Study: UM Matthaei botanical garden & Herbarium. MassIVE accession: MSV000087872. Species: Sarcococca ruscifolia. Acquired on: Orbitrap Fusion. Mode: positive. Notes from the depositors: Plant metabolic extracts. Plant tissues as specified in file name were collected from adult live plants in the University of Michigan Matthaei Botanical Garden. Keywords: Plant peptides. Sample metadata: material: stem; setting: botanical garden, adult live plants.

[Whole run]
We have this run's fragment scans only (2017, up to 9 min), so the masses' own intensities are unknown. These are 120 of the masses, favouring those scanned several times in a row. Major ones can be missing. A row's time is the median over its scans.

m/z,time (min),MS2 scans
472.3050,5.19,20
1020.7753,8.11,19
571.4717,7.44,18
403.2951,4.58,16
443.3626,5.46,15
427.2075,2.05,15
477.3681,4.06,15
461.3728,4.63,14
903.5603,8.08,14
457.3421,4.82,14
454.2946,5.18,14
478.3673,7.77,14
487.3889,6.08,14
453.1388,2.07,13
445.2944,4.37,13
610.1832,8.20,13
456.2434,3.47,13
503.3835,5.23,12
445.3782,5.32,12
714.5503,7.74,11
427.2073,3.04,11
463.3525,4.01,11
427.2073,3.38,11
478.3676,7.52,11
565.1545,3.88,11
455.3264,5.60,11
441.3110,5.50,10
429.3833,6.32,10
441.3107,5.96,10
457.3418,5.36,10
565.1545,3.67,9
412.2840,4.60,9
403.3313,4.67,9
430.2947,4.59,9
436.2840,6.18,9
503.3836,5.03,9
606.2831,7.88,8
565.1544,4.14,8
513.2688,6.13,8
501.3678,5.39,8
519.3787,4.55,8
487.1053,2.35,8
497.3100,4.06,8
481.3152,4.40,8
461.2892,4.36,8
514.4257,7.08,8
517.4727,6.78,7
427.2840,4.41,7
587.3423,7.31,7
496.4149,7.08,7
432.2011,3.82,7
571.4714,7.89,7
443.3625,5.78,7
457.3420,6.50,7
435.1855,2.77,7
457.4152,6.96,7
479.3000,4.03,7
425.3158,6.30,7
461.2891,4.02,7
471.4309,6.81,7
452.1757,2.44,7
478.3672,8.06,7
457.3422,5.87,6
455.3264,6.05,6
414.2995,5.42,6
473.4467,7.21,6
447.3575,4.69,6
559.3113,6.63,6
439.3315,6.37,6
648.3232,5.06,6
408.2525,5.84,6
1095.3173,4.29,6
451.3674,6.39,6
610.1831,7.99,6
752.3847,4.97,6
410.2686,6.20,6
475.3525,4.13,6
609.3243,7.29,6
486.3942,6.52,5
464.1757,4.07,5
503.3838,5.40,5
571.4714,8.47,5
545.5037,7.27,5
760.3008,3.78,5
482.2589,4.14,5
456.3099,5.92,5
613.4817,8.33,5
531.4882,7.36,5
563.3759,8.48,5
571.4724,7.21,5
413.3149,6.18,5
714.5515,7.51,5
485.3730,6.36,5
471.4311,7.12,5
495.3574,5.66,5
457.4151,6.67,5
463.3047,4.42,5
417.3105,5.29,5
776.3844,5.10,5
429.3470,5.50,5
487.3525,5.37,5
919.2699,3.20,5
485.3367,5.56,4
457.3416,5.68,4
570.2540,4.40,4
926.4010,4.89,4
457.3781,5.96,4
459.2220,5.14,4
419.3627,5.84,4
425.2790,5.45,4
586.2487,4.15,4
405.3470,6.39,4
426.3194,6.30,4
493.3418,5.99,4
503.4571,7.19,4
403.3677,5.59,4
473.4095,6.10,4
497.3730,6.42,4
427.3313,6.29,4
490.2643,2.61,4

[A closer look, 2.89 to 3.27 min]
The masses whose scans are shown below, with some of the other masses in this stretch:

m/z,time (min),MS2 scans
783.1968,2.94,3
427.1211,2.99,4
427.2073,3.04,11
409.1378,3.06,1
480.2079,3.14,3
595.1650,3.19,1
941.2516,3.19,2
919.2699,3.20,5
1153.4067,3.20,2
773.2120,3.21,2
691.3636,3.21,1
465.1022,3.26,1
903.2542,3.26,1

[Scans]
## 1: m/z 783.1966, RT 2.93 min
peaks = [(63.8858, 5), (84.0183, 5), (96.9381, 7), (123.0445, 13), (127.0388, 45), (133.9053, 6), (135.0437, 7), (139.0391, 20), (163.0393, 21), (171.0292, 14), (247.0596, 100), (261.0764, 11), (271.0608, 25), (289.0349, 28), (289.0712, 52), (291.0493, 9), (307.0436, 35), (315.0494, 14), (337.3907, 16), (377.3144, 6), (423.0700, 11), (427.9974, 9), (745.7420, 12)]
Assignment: Tentative composition C34H39O21+. Confidence 0.51.
Peak formulas, by exact mass:
123.0445: C7H7O2+
127.0388: C6H7O3+
135.0437: C8H7O2+
139.0391: C7H7O3+
163.0393: C9H7O3+
171.0292: C7H7O5+
247.0596: C13H11O5+
261.0764: C14H13O5+
271.0608: C15H11O5+
289.0349: C14H9O7+
289.0712: C15H13O6+
291.0493: C14H11O7+
315.0494: C16H11O7+
423.0700: C22H15O9+

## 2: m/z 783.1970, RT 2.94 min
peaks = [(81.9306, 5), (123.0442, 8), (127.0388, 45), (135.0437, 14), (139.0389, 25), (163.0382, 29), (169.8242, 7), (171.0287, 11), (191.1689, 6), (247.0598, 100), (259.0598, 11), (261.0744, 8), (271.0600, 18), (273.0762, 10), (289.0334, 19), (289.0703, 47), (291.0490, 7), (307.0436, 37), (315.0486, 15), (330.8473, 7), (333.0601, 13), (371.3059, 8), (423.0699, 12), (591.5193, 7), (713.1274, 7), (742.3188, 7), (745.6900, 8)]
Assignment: Tentative composition C34H39O21+. Confidence 0.51.
Peak formulas, by exact mass:
123.0442: C7H7O2+
127.0388: C6H7O3+
135.0437: C8H7O2+
139.0389: C7H7O3+
163.0382: C9H7O3+
171.0287: C7H7O5+
247.0598: C13H11O5+
259.0598: C14H11O5+
271.0600: C15H11O5+
273.0762: C15H13O5+
289.0334: C14H9O7+
289.0703: C15H13O6+
291.0490: C14H11O7+
333.0601: C16H13O8+
423.0699: C22H15O9+

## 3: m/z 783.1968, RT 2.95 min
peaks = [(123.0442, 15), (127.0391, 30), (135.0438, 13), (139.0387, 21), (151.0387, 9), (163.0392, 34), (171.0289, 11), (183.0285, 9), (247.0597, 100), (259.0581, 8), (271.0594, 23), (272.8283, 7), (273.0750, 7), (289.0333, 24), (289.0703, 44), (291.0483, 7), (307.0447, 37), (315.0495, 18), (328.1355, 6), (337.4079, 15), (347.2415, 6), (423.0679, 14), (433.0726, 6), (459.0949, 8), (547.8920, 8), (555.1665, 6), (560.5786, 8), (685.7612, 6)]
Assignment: Tentative composition C34H39O21+. Confidence 0.51.
Peak formulas, by exact mass:
123.0442: C7H7O2+
127.0391: C6H7O3+
135.0438: C8H7O2+
139.0387: C7H7O3+
151.0387: C8H7O3+
163.0392: C9H7O3+
171.0289: C7H7O5+
183.0285: C8H7O5+
247.0597: C13H11O5+
271.0594: C15H11O5+
273.0750: C15H13O5+
289.0333: C14H9O7+
289.0703: C15H13O6+
307.0447: C14H11O8+
315.0495: C16H11O7+

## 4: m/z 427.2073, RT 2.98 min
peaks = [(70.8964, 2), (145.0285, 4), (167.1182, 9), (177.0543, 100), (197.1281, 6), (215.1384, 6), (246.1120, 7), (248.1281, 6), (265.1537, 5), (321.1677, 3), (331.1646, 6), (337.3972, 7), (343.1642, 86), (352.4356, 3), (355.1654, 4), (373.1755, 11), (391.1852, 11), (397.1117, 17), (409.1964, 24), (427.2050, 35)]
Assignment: Likely formula C20H30N2O8 ([M+H]+, ion C20H31N2O8+). Confidence 0.96.
Peak formulas, by exact mass:
167.1182: C9H15N2O+
177.0543: C10H9O3+
197.1281: C10H17N2O2+
215.1384: C10H19N2O3+
246.1120: C14H16NO3+ (C6H15NO5 lost)
248.1281: C14H18NO3+ (C6H13NO5 lost)
265.1537: C14H21N2O3+ (C6H10O5 lost)
331.1646: C18H23N2O4+
343.1642: C19H23N2O4+
355.1654: C20H23N2O4+
373.1755: C20H25N2O5+ (3 H2O lost)
391.1852: C20H27N2O6+ (2 H2O lost)
409.1964: C20H29N2O7+ (H2O lost)
427.2050: C20H31N2O8+ (precursor)
Ranked candidates for C20H30N2O8 [M+H]+:
0.22 COc1cc(C=CC(=O)NCCCCNCC(=O)C(O)C(O)C(O)CO)ccc1O (in silico)
0.78 none of these

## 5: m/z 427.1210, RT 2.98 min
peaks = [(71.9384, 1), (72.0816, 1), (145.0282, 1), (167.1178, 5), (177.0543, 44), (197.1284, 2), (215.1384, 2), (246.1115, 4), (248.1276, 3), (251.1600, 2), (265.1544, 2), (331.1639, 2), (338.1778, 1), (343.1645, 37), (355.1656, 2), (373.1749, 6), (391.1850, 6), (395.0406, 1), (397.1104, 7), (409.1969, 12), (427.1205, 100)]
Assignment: Tentative composition C17H24NaO11+. This ion alone may not settle the call.

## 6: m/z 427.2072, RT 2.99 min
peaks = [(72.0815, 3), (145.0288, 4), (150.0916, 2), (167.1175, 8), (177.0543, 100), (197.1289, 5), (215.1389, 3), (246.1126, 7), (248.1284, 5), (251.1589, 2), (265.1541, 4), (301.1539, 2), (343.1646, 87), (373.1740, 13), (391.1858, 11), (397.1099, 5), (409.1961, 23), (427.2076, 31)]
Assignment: Likely formula C20H30N2O8 ([M+H]+, ion C20H31N2O8+). Confidence 0.97.
Peak formulas, by exact mass:
145.0288: C9H5O2+
167.1175: C9H15N2O+
177.0543: C10H9O3+
197.1289: C10H17N2O2+
246.1126: C14H16NO3+ (C6H15NO5 lost)
248.1284: C14H18NO3+ (C6H13NO5 lost)
265.1541: C14H21N2O3+ (C6H10O5 lost)
343.1646: C19H23N2O4+
373.1740: C17H27NO8+•
391.1858: C20H27N2O6+ (2 H2O lost)
409.1961: C20H29N2O7+ (H2O lost)
427.2076: C20H31N2O8+ (precursor)
Ranked candidates for C20H30N2O8 [M+H]+:
0.22 COc1cc(C=CC(=O)NCCCCNCC(=O)C(O)C(O)C(O)CO)ccc1O (in silico)
0.78 none of these

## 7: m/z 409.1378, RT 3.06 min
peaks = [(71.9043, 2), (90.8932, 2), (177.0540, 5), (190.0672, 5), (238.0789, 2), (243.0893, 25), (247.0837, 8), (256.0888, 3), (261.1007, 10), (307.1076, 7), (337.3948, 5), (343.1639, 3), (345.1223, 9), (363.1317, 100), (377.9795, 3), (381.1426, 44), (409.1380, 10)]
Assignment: Losses from the precursor: CO to 381.1426, CH2O2 to 363.1317. No confident formula. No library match.

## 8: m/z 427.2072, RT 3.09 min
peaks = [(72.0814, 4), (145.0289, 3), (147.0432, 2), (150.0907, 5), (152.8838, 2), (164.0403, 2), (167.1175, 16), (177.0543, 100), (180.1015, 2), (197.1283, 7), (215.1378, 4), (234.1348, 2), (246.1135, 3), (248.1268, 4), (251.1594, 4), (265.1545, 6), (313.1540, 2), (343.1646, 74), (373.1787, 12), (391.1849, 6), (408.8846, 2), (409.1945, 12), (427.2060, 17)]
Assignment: Likely formula C20H30N2O8 ([M+H]+, ion C20H31N2O8+). Confidence 0.97.
Peak formulas, by exact mass:
72.0814: C4H10N+
150.0907: C9H12NO+
167.1175: C9H15N2O+
177.0543: C10H9O3+
197.1283: C10H17N2O2+
265.1545: C14H21N2O3+ (C6H10O5 lost)
343.1646: C19H23N2O4+
427.2060: C20H31N2O8+ (precursor)
Ranked candidates for C20H30N2O8 [M+H]+:
0.22 COc1cc(C=CC(=O)NCCCCNCC(=O)C(O)C(O)C(O)CO)ccc1O (in silico)
0.78 none of these

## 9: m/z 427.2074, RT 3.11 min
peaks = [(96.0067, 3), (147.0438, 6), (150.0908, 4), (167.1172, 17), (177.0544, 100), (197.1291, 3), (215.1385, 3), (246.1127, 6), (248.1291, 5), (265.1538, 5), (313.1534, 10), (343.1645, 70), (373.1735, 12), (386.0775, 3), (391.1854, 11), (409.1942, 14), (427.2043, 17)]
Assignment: Likely formula C20H30N2O8 ([M+H]+, ion C20H31N2O8+). Confidence 0.97.
Peak formulas, by exact mass:
147.0438: C9H7O2+
150.0908: C9H12NO+
167.1172: C9H15N2O+
177.0544: C10H9O3+
246.1127: C14H16NO3+ (C6H15NO5 lost)
265.1538: C14H21N2O3+ (C6H10O5 lost)
343.1645: C19H23N2O4+
373.1735: C17H27NO8+•
391.1854: C20H27N2O6+ (2 H2O lost)
427.2043: C20H31N2O8+ (precursor)
Ranked candidates for C20H30N2O8 [M+H]+:
0.22 COc1cc(C=CC(=O)NCCCCNCC(=O)C(O)C(O)C(O)CO)ccc1O (in silico)
0.78 none of these

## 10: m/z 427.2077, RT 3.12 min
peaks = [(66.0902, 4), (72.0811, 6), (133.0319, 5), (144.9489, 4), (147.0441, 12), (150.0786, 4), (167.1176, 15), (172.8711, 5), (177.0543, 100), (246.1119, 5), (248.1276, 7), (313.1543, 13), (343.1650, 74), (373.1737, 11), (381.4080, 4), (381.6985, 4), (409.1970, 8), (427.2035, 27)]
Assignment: Likely formula C20H30N2O8 ([M+H]+, ion C20H31N2O8+). Confidence 0.94.
Peak formulas, by exact mass:
72.0811: C4H10N+
147.0441: C9H7O2+
167.1176: C9H15N2O+
177.0543: C10H9O3+
246.1119: C14H16NO3+ (C6H15NO5 lost)
248.1276: C14H18NO3+ (C6H13NO5 lost)
313.1543: C18H21N2O3+
343.1650: C19H23N2O4+
373.1737: C17H27NO8+•
409.1970: C20H29N2O7+ (H2O lost)
427.2035: C20H31N2O8+ (precursor)
Ranked candidates for C20H30N2O8 [M+H]+:
0.22 COc1cc(C=CC(=O)NCCCCNCC(=O)C(O)C(O)C(O)CO)ccc1O (in silico)
0.78 none of these

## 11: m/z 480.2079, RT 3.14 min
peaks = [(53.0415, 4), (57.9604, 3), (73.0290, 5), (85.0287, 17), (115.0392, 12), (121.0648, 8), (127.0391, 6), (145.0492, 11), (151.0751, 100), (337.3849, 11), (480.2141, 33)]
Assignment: Likely formula C20H30O12 ([M+NH4]+, ion C20H34NO12+). A better scan would help confirm this. Confidence 0.79.
Peak formulas, by exact mass:
73.0290: C3H5O2+
85.0287: C4H5O2+
115.0392: C5H7O3+
121.0648: C8H9O+
127.0391: C6H7O3+
145.0492: C6H9O4+
151.0751: C9H11O2+
Ranked candidates for C20H30O12 [M+NH4]+:
0.15 Forsythoside E, CC1OC(OCC2OC(OCCc3ccc(O)c(O)c3)C(O)C(O)C2O)C(O)C(O)C1O
0.08 CC1OC(OC2C(OCCc3ccc(O)c(O)c3)OC(CO)C(O)C2O)C(O)C(O)C1O
0.08 Verbasoside, CC1OC(OC2C(O)C(CO)OC(OCCc3ccc(O)c(O)c3)C2O)C(O)C(O)C1O
0.69 none of these

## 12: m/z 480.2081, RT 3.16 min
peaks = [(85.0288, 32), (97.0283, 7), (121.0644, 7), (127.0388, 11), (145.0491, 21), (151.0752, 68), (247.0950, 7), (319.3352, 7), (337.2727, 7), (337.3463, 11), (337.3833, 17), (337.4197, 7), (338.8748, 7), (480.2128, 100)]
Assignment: By mass alone: 151.0752 C9H11O2+, 145.0491 C6H9O4+, 127.0388 C6H7O3+, 121.0644 C8H9O+, 97.0283 C5H5O2+, 85.0288 C4H5O2+. No confident formula. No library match.

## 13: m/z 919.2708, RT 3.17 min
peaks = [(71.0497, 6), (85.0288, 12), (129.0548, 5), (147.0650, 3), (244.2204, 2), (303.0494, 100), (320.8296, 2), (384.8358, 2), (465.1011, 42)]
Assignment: Likely formula C39H50O25 ([M+H]+, ion C39H51O25+). Confidence 0.99. Likely class: Flavonoids.
Peak formulas, by exact mass:
71.0497: C4H7O+
85.0288: C4H5O2+
129.0548: C6H9O3+
303.0494: C15H11O7+
465.1011: C21H21O12+
Ranked candidates for C39H50O25 [M+H]+:
0.24 CC1OC(OCC2OC(Oc3c(-c4ccc(O)c(O)c4)oc4cc(OC5OC(CO)C(O)C(O)C5O)cc(O)c4c3=O)C(OC3OC(C)C(O)C(O)C3O)C(O)C2O)C(O)C(O)C1O
0.14 Quercetin 3-(glucosyl-(1->4)-rhamnoside) 7-rutinoside, CC1OC(OCC2OC(Oc3cc(O)c4c(=O)c(OC5OC(C)C(OC6OC(CO)C(O)C(O)C6O)C(O)C5O)c(-c5ccc(O)c(O)c5)oc4c3)C(O)C(O)C2O)C(O)C(O)C1O
0.06 CC1OC(OCC2OC(OC3C(Oc4c(-c5ccc(O)c(O)c5)oc5cc(OC6OC(C)C(O)C(O)C6O)cc(O)c5c4=O)OC(CO)C(O)C3O)C(O)C(O)C2O)C(O)C(O)C1O
0.56 none of these

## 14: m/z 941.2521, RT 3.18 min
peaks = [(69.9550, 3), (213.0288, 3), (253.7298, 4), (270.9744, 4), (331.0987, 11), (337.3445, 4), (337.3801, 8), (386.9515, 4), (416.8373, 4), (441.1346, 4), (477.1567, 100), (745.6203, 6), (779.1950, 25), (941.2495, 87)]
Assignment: Appears at about the same time as scan 13, and the two masses fit one molecule, C39H50O25, as [M+H]+ there and [M+Na]+ here. The ion is then C39H50NaO25+.
Peak formulas, by exact mass:
477.1567: C18H30NaO13+
941.2495: C39H50NaO25+ (precursor)
Ranked candidates for C39H50O25 [M+Na]+:
0.16 CC1OC(OCC2OC(Oc3c(-c4ccc(O)c(O)c4)oc4cc(OC5OC(CO)C(O)C(O)C5O)cc(O)c4c3=O)C(OC3OC(C)C(O)C(O)C3O)C(O)C2O)C(O)C(O)C1O
0.84 none of these

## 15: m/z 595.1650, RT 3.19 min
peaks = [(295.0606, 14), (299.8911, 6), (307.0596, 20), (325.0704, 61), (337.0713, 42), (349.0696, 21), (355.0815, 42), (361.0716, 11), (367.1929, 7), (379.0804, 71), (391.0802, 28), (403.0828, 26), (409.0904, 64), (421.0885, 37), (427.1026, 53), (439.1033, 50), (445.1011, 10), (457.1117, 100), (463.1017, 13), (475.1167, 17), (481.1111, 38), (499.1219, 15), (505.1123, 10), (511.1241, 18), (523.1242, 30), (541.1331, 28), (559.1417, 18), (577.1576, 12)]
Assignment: Putatively Vicenin 2 (C27H30O15, [M+H]+): O=c1cc(-c2ccc(O)cc2)oc2c(C3OC(CO)C(O)C(O)C3O)c(O)c(C3OC(CO)C(O)C(O)C3O)c(O)c12 Alternative with the same formula: 5,7-dihydroxy-3-(4-hydroxyphenyl)-6,8-bis[3,4,5-trihydroxy-6-(hydroxymethyl)oxan-2-yl]chromen-4-one (O=c1c(-c2ccc(O)cc2)coc2c(C3OC(CO)C(O)C(O)C3O)c(O)c(C3OC(CO)C(O)C(O)C3O)c(O)c12). (Flavonoids).
Peak formulas, by exact mass:
295.0606: C17H11O5+
307.0596: C18H11O5+
325.0704: C18H13O6+
337.0713: C19H13O6+
355.0815: C19H15O7+
427.1026: C22H19O9+ (C5H12O6 lost)
457.1117: C23H21O10+ (C4H10O5 lost)
463.1017: C25H19O9+
499.1219: C25H23O11+
505.1123: C27H21O10+
511.1241: C26H23O11+
523.1242: C27H23O11+
541.1331: C27H25O12+ (3 H2O lost)

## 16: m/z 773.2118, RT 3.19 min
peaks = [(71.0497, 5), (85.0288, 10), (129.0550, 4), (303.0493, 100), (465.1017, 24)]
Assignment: Likely formula C33H40O21 ([M+H]+, ion C33H41O21+). Confidence 1.00. Likely class: Flavonoids.
Peak formulas, by exact mass:
71.0497: C4H7O+
85.0288: C4H5O2+
129.0550: C6H9O3+
303.0493: C15H11O7+
465.1017: C21H21O12+
Ranked candidates for C33H40O21 [M+H]+:
0.08 CC1OC(OC2C(Oc3c(-c4ccc(O)c(O)c4)oc4cc(OC5OC(CO)C(O)C(O)C5O)cc(O)c4c3=O)OC(CO)C(O)C2O)C(O)C(O)C1O
0.04 CC1OC(OCC2OC(Oc3c(-c4ccc(O)cc4)oc4cc(O)c(OC5OC(CO)C(O)C(O)C5O)c(O)c4c3=O)C(O)C(O)C2O)C(O)C(O)C1O
0.03 CC1OC(OCC2OC(Oc3cc(O)c4c(=O)c(OC5OC(CO)C(O)C(O)C5O)c(-c5ccc(O)c(O)c5)oc4c3)C(O)C(O)C2O)C(O)C(O)C1O
0.85 none of these

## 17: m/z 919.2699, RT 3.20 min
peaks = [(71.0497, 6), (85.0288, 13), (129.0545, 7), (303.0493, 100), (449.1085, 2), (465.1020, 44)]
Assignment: Likely formula C39H50O25 ([M+H]+, ion C39H51O25+). Confidence 0.99. Likely class: Flavonoids.
Peak formulas, by exact mass:
71.0497: C4H7O+
85.0288: C4H5O2+
129.0545: C6H9O3+
303.0493: C15H11O7+
465.1020: C21H21O12+
Ranked candidates for C39H50O25 [M+H]+:
0.24 CC1OC(OCC2OC(Oc3c(-c4ccc(O)c(O)c4)oc4cc(OC5OC(CO)C(O)C(O)C5O)cc(O)c4c3=O)C(OC3OC(C)C(O)C(O)C3O)C(O)C2O)C(O)C(O)C1O
0.14 Quercetin 3-(glucosyl-(1->4)-rhamnoside) 7-rutinoside, CC1OC(OCC2OC(Oc3cc(O)c4c(=O)c(OC5OC(C)C(OC6OC(CO)C(O)C(O)C6O)C(O)C5O)c(-c5ccc(O)c(O)c5)oc4c3)C(O)C(O)C2O)C(O)C(O)C1O
0.06 CC1OC(OCC2OC(OC3C(Oc4c(-c5ccc(O)c(O)c5)oc5cc(OC6OC(C)C(O)C(O)C6O)cc(O)c5c4=O)OC(CO)C(O)C3O)C(O)C(O)C2O)C(O)C(O)C1O
0.56 none of these

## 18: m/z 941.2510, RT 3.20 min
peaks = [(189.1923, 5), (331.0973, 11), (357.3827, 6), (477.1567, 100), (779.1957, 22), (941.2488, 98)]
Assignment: Appears at about the same time as scan 13, and the two masses fit one molecule, C39H50O25, as [M+H]+ there and [M+Na]+ here. The ion is then C39H50NaO25+.
Peak formulas, by exact mass:
331.0973: C21H15O4+
477.1567: C18H30NaO13+
941.2488: C39H50NaO25+ (precursor)

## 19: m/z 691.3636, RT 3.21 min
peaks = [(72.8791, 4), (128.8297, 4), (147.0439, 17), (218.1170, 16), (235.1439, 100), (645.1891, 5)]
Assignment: Ranked ion formulas (unconfirmed): C32H55N2O14+ 0.12. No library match.

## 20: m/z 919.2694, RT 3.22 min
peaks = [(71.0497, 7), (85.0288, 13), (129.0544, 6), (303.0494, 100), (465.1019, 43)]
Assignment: Likely formula C39H50O25 ([M+H]+, ion C39H51O25+). Confidence 0.99.
Peak formulas, by exact mass:
71.0497: C4H7O+
85.0288: C4H5O2+
129.0544: C6H9O3+
303.0494: C15H11O7+
465.1019: C21H21O12+
Ranked candidates for C39H50O25 [M+H]+:
0.24 CC1OC(OCC2OC(Oc3c(-c4ccc(O)c(O)c4)oc4cc(OC5OC(CO)C(O)C(O)C5O)cc(O)c4c3=O)C(OC3OC(C)C(O)C(O)C3O)C(O)C2O)C(O)C(O)C1O
0.14 Quercetin 3-(glucosyl-(1->4)-rhamnoside) 7-rutinoside, CC1OC(OCC2OC(Oc3cc(O)c4c(=O)c(OC5OC(C)C(OC6OC(CO)C(O)C(O)C6O)C(O)C5O)c(-c5ccc(O)c(O)c5)oc4c3)C(O)C(O)C2O)C(O)C(O)C1O
0.06 CC1OC(OCC2OC(OC3C(Oc4c(-c5ccc(O)c(O)c5)oc5cc(OC6OC(C)C(O)C(O)C6O)cc(O)c5c4=O)OC(CO)C(O)C3O)C(O)C(O)C2O)C(O)C(O)C1O
0.56 none of these

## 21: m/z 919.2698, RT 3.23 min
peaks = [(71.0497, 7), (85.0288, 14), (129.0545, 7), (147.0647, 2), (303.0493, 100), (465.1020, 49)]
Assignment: Likely formula C39H50O25 ([M+H]+, ion C39H51O25+). Confidence 0.99. Likely class: Flavonoids.
Peak formulas, by exact mass:
71.0497: C4H7O+
85.0288: C4H5O2+
129.0545: C6H9O3+
303.0493: C15H11O7+
465.1020: C21H21O12+
Ranked candidates for C39H50O25 [M+H]+:
0.24 CC1OC(OCC2OC(Oc3c(-c4ccc(O)c(O)c4)oc4cc(OC5OC(CO)C(O)C(O)C5O)cc(O)c4c3=O)C(OC3OC(C)C(O)C(O)C3O)C(O)C2O)C(O)C(O)C1O
0.14 Quercetin 3-(glucosyl-(1->4)-rhamnoside) 7-rutinoside, CC1OC(OCC2OC(Oc3cc(O)c4c(=O)c(OC5OC(C)C(OC6OC(CO)C(O)C(O)C6O)C(O)C5O)c(-c5ccc(O)c(O)c5)oc4c3)C(O)C(O)C2O)C(O)C(O)C1O
0.06 CC1OC(OCC2OC(OC3C(Oc4c(-c5ccc(O)c(O)c5)oc5cc(OC6OC(C)C(O)C(O)C6O)cc(O)c5c4=O)OC(CO)C(O)C3O)C(O)C(O)C2O)C(O)C(O)C1O
0.56 none of these

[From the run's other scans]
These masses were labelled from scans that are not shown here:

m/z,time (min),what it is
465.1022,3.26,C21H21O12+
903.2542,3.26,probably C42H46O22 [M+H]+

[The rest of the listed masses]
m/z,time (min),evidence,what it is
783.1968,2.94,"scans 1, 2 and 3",tentatively C34H39O21+
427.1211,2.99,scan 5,tentatively C17H24NaO11+
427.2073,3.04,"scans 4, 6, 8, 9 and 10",probably C20H30N2O8 [M+H]+
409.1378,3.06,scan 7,no label
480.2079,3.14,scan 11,probably C20H30O12 [M+NH4]+
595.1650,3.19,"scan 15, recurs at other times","putatively Vicenin 2 or an isomer, C27H30O15 [M+H]+ (perhaps background, or a peak's tail)"
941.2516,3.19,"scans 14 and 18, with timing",probably [M+Na]+ of the molecule that gives 919.2699 (C39H50O25)
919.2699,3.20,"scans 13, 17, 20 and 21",probably C39H50O25 [M+H]+
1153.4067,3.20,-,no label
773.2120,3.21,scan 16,probably C33H40O21 [M+H]+
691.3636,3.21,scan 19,no label

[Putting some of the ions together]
- At 3.20 min, 2 masses probably come from one molecule, C39H50O25: 919.2699 [M+H]+ and 941.2516 [M+Na]+.